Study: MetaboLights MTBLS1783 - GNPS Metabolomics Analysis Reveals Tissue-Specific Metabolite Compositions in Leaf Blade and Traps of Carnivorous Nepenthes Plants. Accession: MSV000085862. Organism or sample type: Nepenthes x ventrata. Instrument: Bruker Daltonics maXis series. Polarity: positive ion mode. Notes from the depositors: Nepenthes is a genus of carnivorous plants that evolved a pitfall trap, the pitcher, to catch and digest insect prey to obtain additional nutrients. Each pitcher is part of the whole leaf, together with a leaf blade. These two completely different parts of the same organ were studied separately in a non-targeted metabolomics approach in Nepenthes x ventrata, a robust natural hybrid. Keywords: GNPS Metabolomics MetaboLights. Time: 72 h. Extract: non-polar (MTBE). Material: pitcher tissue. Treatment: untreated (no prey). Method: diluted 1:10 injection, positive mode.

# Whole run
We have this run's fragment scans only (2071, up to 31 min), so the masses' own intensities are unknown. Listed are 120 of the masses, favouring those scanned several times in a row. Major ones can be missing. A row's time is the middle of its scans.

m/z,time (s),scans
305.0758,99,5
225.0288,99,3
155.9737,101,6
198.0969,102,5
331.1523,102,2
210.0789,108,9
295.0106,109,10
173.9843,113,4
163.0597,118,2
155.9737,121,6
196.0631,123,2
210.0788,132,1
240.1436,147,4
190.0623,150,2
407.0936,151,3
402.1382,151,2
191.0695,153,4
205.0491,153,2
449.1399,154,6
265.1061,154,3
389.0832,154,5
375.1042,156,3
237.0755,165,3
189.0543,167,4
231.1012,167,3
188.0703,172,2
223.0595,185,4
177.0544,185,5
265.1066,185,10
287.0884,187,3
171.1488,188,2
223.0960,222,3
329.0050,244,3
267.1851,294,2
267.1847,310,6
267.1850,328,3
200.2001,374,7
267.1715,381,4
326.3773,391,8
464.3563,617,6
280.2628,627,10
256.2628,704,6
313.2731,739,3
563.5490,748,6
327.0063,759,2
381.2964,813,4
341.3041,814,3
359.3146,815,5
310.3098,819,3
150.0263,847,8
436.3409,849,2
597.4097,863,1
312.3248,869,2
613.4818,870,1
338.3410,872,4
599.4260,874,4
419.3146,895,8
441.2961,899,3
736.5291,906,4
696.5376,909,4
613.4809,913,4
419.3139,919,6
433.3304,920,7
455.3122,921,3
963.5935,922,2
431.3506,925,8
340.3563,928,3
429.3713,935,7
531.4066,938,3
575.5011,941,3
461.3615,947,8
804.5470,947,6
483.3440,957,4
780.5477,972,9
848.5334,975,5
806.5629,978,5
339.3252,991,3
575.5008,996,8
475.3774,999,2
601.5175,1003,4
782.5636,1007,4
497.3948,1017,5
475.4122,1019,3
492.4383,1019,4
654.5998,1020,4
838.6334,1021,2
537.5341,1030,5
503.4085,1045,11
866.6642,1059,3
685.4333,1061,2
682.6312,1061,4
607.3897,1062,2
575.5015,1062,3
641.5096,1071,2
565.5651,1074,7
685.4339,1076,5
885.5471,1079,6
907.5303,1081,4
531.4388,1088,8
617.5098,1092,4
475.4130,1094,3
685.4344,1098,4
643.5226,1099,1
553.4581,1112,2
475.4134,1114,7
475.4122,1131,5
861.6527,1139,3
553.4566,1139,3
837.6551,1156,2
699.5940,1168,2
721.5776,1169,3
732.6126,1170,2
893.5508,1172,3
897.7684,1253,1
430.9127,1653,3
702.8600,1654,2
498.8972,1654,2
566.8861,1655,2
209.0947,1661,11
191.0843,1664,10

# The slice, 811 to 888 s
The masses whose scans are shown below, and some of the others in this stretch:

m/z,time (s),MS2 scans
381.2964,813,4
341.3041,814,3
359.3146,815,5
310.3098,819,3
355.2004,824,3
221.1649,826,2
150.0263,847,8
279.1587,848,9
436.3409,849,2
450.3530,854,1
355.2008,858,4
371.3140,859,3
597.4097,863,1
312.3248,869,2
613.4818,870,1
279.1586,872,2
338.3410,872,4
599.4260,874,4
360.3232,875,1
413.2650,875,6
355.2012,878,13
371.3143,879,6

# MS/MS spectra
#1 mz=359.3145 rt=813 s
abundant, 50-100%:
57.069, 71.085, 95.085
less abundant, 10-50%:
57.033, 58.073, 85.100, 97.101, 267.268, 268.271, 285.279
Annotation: Likely the lipid MG 18:0 (C21H42O4, [M+H]+). Confidence 0.87.
Annotated peaks:
  m/z 285.279 C18H37O2+ (C3H6O2 lost)
  m/z 267.268 C18H35O+ (C3H8O3 lost)
  m/z 97.101 C7H13+
  m/z 95.085 C7H11+
  m/z 85.100 C6H13+
  m/z 71.085 C5H11+
  m/z 57.069 C4H9+
  m/z 57.033 C3H5O+

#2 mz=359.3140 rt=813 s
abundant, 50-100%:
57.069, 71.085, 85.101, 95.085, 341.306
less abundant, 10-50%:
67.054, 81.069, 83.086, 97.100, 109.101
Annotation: Ion C21H43O4+, likely [M+H]+ of C21H42O4; structure open. This scan alone may not settle the call. Confidence 0.74.
Annotated peaks:
  m/z 109.101 C8H13+
  m/z 95.085 C7H11+
  m/z 85.101 C6H13+
  m/z 83.086 C6H11+
  m/z 81.069 C6H9+
  m/z 71.085 C5H11+
  m/z 67.054 C5H7+
  m/z 57.069 C4H9+

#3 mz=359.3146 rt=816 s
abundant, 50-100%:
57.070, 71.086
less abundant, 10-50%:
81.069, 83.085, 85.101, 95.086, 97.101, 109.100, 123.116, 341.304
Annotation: C21H42O4, seen as [M+H]+: MG 18:0. Branching and the place of the chain on the backbone are not determined. (monoacylglycerol).
Annotated peaks:
  m/z 341.304 C21H41O3+ (H2O lost)
  m/z 123.116 C9H15+
  m/z 97.101 C7H13+
  m/z 95.086 C7H11+
  m/z 85.101 C6H13+
  m/z 83.085 C6H11+
  m/z 81.069 C6H9+
  m/z 71.086 C5H11+
  m/z 57.070 C4H9+

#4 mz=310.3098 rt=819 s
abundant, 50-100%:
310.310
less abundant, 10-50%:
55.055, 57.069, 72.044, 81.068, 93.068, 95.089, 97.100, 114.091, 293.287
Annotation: Ion C20H40NO+, likely [M+H]+ of C20H39NO; structure open.

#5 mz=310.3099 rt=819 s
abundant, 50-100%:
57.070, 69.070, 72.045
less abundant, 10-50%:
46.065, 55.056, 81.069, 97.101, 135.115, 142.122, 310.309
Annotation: A weak lead: FA 20:1 amide, C20H39NO, [M+H]+. Confidence 0.58.
Annotated peaks:
  m/z 310.309 precursor
  m/z 142.122 C8H16NO+ (C12H24 lost)
  m/z 97.101 C7H13+
  m/z 81.069 C6H9+
  m/z 72.045 C3H6NO+
  m/z 69.070 C5H9+
  m/z 57.070 C4H9+
  m/z 46.065 C2H8N+

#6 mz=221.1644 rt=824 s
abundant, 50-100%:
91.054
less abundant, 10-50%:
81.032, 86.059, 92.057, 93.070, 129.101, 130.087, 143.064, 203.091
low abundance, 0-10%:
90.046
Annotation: The ion is C13H21N2O+. This scan alone may not settle the call. Confidence 0.97.
Annotated peaks:
  m/z 129.101 C6H13N2O+ (C7H8 lost)
  m/z 93.070 C7H9+ (C6H12N2O lost)
  m/z 91.054 C7H7+ (C6H14N2O lost)
  m/z 86.059 C4H8NO+ (C9H13N lost)

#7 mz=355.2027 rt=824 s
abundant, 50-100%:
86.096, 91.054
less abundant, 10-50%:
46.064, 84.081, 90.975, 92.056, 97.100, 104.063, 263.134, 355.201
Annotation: Low-mass fragments fit 91.054 C7H7+, 86.096 C5H12N+, 84.081 C5H10N+. Commonly read as 91.054 (benzyl or tropylium), 86.096 (leucine or isoleucine immonium), 84.081 (lysine or pipecolate immonium), though other structures fit.

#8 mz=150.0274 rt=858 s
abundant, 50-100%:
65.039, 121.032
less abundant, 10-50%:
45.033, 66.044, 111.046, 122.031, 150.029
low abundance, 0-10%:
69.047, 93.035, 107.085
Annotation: Low-mass fragments fit 45.033 C2H5O+.

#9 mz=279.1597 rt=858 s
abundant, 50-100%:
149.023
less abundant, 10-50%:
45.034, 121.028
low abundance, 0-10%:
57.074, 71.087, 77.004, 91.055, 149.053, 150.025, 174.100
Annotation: Low-mass fragments fit 91.055 C7H7+, 45.034 C2H5O+.

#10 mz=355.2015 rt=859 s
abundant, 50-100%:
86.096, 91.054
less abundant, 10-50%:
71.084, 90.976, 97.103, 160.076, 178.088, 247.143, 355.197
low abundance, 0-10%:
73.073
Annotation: Tentative composition C21H27N2O3+. This scan alone may not settle the call. Confidence 0.88.
Annotated peaks:
  m/z 247.143 C14H19N2O2+ (C7H8O lost)
  m/z 160.076 C10H10NO+ (C11H17NO2 lost)
  m/z 91.054 C7H7+
  m/z 86.096 C5H12N+

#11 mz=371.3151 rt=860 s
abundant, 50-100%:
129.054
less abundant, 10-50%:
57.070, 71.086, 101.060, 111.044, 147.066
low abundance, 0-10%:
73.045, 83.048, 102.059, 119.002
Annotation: Likely Di(2-ethylhexyl) adipate, CCCCC(CC)COC(=O)CCCCC(=O)OCC(CC)CCCC (C22H42O4, [M+H]+). This scan alone may not settle the call. Confidence 0.81.
Structure candidates for C22H42O4 [M+H]+, most likely first:
  Di(2-ethylhexyl) adipate, CCCCC(CC)COC(=O)CCCCC(=O)OCC(CC)CCCC: 81%
  something else: 19%
Annotated peaks:
  m/z 147.066 C6H11O4+
  m/z 129.054 C6H9O3+
  m/z 111.044 C6H7O2+
  m/z 101.060 C5H9O2+
  m/z 71.086 C5H11+
  m/z 57.070 C4H9+ from *CCCC

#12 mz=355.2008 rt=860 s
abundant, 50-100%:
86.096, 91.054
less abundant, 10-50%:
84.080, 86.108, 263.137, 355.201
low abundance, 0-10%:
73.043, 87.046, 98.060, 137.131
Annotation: Tentative composition C21H27N2O3+. This scan alone may not settle the call. Confidence 0.88.
Annotated peaks:
  m/z 355.201 precursor
  m/z 98.060 C5H8NO+
  m/z 91.054 C7H7+
  m/z 86.096 C5H12N+
  m/z 84.080 C5H10N+

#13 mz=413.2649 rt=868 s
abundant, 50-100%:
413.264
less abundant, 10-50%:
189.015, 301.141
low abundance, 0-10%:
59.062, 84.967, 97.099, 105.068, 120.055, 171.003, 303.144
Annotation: Tentatively Diisooctyl phthalate, CC(C)CCCCCOC(=O)c1ccccc1C(=O)OCCCCCC(C)C or a related isomer (C24H38O4, [M+Na]+).

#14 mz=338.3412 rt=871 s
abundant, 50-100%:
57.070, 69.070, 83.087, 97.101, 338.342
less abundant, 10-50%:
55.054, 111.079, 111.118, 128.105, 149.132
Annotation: Ion C22H44NO+, likely [M+H]+ of C22H43NO; structure open. This scan alone may not settle the call. Confidence 0.90.
Annotated peaks:
  m/z 338.342 precursor
  m/z 149.132 C11H17+
  m/z 111.118 C8H15+
  m/z 111.079 C7H11O+
  m/z 97.101 C7H13+
  m/z 69.070 C5H9+
  m/z 57.070 C4H9+
  m/z 55.054 C4H7+

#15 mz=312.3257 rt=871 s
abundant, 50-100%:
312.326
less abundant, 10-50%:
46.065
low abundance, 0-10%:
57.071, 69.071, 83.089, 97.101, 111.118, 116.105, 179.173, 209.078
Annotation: Tentative composition C20H42NO+.

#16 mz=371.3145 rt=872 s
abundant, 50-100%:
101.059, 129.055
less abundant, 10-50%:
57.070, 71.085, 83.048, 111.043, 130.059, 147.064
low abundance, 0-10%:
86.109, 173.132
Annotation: Likely Di(2-ethylhexyl) adipate, CCCCC(CC)COC(=O)CCCCC(=O)OCC(CC)CCCC (C22H42O4, [M+H]+). Confidence 0.87.
Structure candidates for C22H42O4 [M+H]+, most likely first:
  Di(2-ethylhexyl) adipate, CCCCC(CC)COC(=O)CCCCC(=O)OCC(CC)CCCC: 87%
  something else: 13%
Annotated peaks:
  m/z 173.132 C13H17+
  m/z 129.055 C6H9O3+
  m/z 111.043 C6H7O2+
  m/z 101.059 C5H9O2+
  m/z 83.048 C5H7O+
  m/z 71.085 C5H11+
  m/z 57.070 C4H9+ from *CCCC

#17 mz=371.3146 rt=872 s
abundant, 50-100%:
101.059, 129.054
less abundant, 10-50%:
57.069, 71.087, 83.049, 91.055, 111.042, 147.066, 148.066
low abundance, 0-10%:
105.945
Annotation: The ion is C22H43O4+. This scan alone may not settle the call. Confidence 0.98.
Annotated peaks:
  m/z 147.066 C6H11O4+
  m/z 129.054 C6H9O3+
  m/z 101.059 C5H9O2+
  m/z 91.055 C7H7+
  m/z 83.049 C5H7O+
  m/z 57.069 C4H9+

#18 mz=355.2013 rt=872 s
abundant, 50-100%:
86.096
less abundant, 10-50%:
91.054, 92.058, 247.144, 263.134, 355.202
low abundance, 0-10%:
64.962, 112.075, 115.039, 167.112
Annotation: Tentative composition C21H27N2O3+. This scan alone may not settle the call. Confidence 0.86.
Annotated peaks:
  m/z 355.202 precursor
  m/z 247.144 C14H19N2O2+ (C7H8O lost)
  m/z 115.039 C5H7O3+
  m/z 112.075 C6H10NO+
  m/z 91.054 C7H7+
  m/z 86.096 C5H12N+

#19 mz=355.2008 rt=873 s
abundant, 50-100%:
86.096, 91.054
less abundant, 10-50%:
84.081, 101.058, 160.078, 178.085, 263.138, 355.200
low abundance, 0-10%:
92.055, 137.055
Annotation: Tentative composition C21H27N2O3+. This scan alone may not settle the call. Confidence 0.81.
Annotated peaks:
  m/z 355.200 precursor
  m/z 263.138 C14H19N2O3+ (C7H8 lost)
  m/z 178.085 C10H12NO2+ (C11H15NO lost)
  m/z 91.054 C7H7+
  m/z 86.096 C5H12N+
  m/z 84.081 C5H10N+

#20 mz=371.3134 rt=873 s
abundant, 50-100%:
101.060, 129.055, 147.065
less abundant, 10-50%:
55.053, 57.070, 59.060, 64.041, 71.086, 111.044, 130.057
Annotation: Likely Di(2-ethylhexyl) adipate, CCCCC(CC)COC(=O)CCCCC(=O)OCC(CC)CCCC (C22H42O4, [M+H]+). Confidence 0.87. Likely class: Fatty Acyls.
Structure candidates for C22H42O4 [M+H]+, most likely first:
  Di(2-ethylhexyl) adipate, CCCCC(CC)COC(=O)CCCCC(=O)OCC(CC)CCCC: 87%
  something else: 13%
Annotated peaks:
  m/z 147.065 C6H11O4+
  m/z 129.055 C6H9O3+
  m/z 111.044 C6H7O2+
  m/z 101.060 C5H9O2+
  m/z 71.086 C5H11+
  m/z 57.070 C4H9+ from *CCCC
  m/z 55.053 C4H7+

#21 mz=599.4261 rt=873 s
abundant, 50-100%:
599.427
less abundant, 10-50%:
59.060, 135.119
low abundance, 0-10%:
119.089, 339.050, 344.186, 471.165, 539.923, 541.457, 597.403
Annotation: Tentative composition C35H60NaO6+. This scan alone may not settle the call.

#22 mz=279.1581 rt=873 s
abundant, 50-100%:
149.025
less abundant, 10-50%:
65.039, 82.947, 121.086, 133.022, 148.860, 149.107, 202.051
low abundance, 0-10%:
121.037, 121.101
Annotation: The ion is C16H23O4+.

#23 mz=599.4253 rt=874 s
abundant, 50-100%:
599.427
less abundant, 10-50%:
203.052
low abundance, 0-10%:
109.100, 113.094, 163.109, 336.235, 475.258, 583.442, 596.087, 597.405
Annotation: Tentative composition C35H60NaO6+. This scan alone may not settle the call.

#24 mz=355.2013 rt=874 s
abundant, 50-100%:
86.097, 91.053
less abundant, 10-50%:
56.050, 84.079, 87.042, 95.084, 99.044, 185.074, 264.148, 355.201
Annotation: Tentative composition C21H27N2O3+. This scan alone may not settle the call. Confidence 0.81.
Annotated peaks:
  m/z 355.201 precursor
  m/z 99.044 C5H7O2+
  m/z 95.084 C7H11+
  m/z 91.053 C7H7+
  m/z 86.097 C5H12N+
  m/z 56.050 C3H6N+

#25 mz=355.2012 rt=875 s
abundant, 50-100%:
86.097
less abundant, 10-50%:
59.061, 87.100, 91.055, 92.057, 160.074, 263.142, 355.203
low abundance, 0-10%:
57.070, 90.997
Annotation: Tentative composition C21H27N2O3+. This scan alone may not settle the call. Confidence 0.81.
Annotated peaks:
  m/z 355.203 precursor
  m/z 263.142 C19H19O+ (C2H8N2O2 lost)
  m/z 91.055 C7H7+
  m/z 86.097 C5H12N+
  m/z 59.061 C2H7N2+
  m/z 57.070 C4H9+

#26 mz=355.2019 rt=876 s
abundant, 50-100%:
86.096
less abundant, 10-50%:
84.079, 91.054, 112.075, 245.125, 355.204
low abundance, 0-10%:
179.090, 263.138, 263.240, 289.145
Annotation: Tentative composition C21H27N2O3+. This scan alone may not settle the call. Confidence 0.88.
Annotated peaks:
  m/z 355.204 precursor
  m/z 263.138 C14H19N2O3+ (C7H8 lost)
  m/z 112.075 C6H10NO+
  m/z 91.054 C7H7+
  m/z 86.096 C5H12N+

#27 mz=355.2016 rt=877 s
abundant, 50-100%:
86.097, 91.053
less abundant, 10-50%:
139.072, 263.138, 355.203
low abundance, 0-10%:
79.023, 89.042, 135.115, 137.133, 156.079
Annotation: Tentative composition C21H27N2O3+. This scan alone may not settle the call. Confidence 0.85.
Annotated peaks:
  m/z 355.203 precursor
  m/z 263.138 C14H19N2O3+ (C7H8 lost)
  m/z 137.133 C10H17+
  m/z 86.097 C5H12N+

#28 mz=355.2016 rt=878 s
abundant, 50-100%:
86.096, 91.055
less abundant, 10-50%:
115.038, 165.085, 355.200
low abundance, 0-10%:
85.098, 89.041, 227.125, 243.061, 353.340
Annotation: Tentative composition C21H27N2O3+. This scan alone may not settle the call. Confidence 0.85.
Annotated peaks:
  m/z 355.200 precursor
  m/z 115.038 C5H7O3+
  m/z 91.055 C7H7+
  m/z 86.096 C5H12N+

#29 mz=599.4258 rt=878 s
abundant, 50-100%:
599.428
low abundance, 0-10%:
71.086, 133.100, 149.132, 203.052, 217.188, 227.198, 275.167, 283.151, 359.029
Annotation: Tentative composition C35H60NaO6+.

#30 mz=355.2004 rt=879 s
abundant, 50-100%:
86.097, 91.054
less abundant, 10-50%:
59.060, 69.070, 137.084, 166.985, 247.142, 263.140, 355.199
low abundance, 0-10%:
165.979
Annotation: The ion is C21H27N2O3+. This scan alone may not settle the call. Confidence 0.97.
Annotated peaks:
  m/z 355.199 precursor
  m/z 137.084 C8H11NO+•
  m/z 91.054 C7H7+
  m/z 86.097 C5H12N+
  m/z 69.070 C5H9+
  m/z 59.060 C2H7N2+

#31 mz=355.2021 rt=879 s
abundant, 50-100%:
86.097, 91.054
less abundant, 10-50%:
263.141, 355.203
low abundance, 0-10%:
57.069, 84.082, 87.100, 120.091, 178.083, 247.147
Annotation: Tentative composition C21H27N2O3+. This scan alone may not settle the call. Confidence 0.86.
Annotated peaks:
  m/z 355.203 precursor
  m/z 247.147 C19H19+ (C2H8N2O3 lost)
  m/z 91.054 C7H7+
  m/z 86.097 C5H12N+
  m/z 84.082 C5H10N+
  m/z 57.069 C4H9+

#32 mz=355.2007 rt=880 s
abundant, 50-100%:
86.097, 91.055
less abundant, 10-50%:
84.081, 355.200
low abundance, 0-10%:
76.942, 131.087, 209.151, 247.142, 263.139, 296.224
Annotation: The ion is C21H27N2O3+. This scan alone may not settle the call. Confidence 0.97.
Annotated peaks:
  m/z 355.200 precursor
  m/z 263.139 C14H19N2O3+ (C7H8 lost)
  m/z 91.055 C7H7+
  m/z 86.097 C5H12N+
  m/z 84.081 C5H10N+

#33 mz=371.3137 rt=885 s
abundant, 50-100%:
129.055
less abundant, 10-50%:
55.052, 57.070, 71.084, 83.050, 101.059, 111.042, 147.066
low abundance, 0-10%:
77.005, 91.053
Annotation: The ion is C22H43O4+. This scan alone may not settle the call. Confidence 0.97.
Annotated peaks:
  m/z 147.066 C6H11O4+
  m/z 129.055 C6H9O3+
  m/z 101.059 C5H9O2+
  m/z 91.053 C7H7+
  m/z 83.050 C5H7O+
  m/z 57.070 C4H9+

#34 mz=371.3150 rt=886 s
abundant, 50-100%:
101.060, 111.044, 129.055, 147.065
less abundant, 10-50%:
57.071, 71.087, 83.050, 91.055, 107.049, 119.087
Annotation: Likely Di(2-ethylhexyl) adipate, CCCCC(CC)COC(=O)CCCCC(=O)OCC(CC)CCCC (C22H42O4, [M+H]+). Confidence 0.85. Likely class: Fatty Acyls.
Structure candidates for C22H42O4 [M+H]+, most likely first:
  Di(2-ethylhexyl) adipate, CCCCC(CC)COC(=O)CCCCC(=O)OCC(CC)CCCC: 85%
  something else: 15%
Annotated peaks:
  m/z 147.065 C6H11O4+
  m/z 129.055 C6H9O3+
  m/z 111.044 C6H7O2+
  m/z 107.049 C7H7O+
  m/z 101.060 C5H9O2+
  m/z 91.055 C7H7+
  m/z 83.050 C5H7O+
  m/z 57.071 C4H9+ from *CCCC

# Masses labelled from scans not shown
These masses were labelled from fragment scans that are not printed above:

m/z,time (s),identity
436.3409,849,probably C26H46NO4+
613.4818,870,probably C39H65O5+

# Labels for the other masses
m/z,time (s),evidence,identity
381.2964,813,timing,probably [M+Na]+ of the molecule that gives 359.3146 (likely MG 18:0)
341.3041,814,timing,probably [M+H-H2O]+ of the molecule that gives 359.3146 (likely MG 18:0)
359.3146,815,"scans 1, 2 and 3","likely MG 18:0, C21H42O4 [M+H]+"
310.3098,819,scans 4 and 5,"tentatively FA 20:1 amide, C20H39NO [M+H]+"
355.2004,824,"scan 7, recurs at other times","no label (perhaps background, or a peak's tail)"
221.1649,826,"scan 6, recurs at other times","probably C13H21N2O+ (perhaps background, or a peak's tail)"
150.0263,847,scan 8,no label
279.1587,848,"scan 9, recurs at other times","no label (perhaps background, or a peak's tail)"
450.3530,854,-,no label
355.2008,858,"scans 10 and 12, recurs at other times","tentatively C21H27N2O3+ (perhaps background, or a peak's tail)"
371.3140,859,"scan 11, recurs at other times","likely Di(2-ethylhexyl) adipate, C22H42O4 [M+H]+, usually a lab contaminant (perhaps background, or a peak's tail)"
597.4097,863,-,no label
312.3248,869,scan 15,tentatively C20H42NO+
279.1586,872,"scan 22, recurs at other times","probably C16H23O4+ (perhaps background, or a peak's tail)"
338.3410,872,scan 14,probably C22H43NO [M+H]+
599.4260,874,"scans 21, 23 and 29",tentatively C35H60NaO6+
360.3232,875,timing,probably [M+Na]+ of the molecule that gives 338.3410 (C22H43NO)
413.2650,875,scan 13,"tentatively Diisooctyl phthalate or an isomer, C24H38O4 [M+Na]+, usually a lab contaminant"
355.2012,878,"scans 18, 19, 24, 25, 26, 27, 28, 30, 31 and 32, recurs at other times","tentatively C21H27N2O3+ (perhaps background, or a peak's tail)"
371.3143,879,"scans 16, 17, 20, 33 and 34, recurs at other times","likely Di(2-ethylhexyl) adipate, C22H42O4 [M+H]+, usually a lab contaminant (perhaps background, or a peak's tail)"

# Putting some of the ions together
- At 815 s, 3 masses probably come from one molecule, likely MG 18:0 (C21H42O4): 359.3146 [M+H]+, 381.2964 [M+Na]+ and 341.3041 [M+H-H2O]+.
- At 872 s, 2 masses probably come from one molecule, C22H43NO: 338.3410 [M+H]+ and 360.3232 [M+Na]+.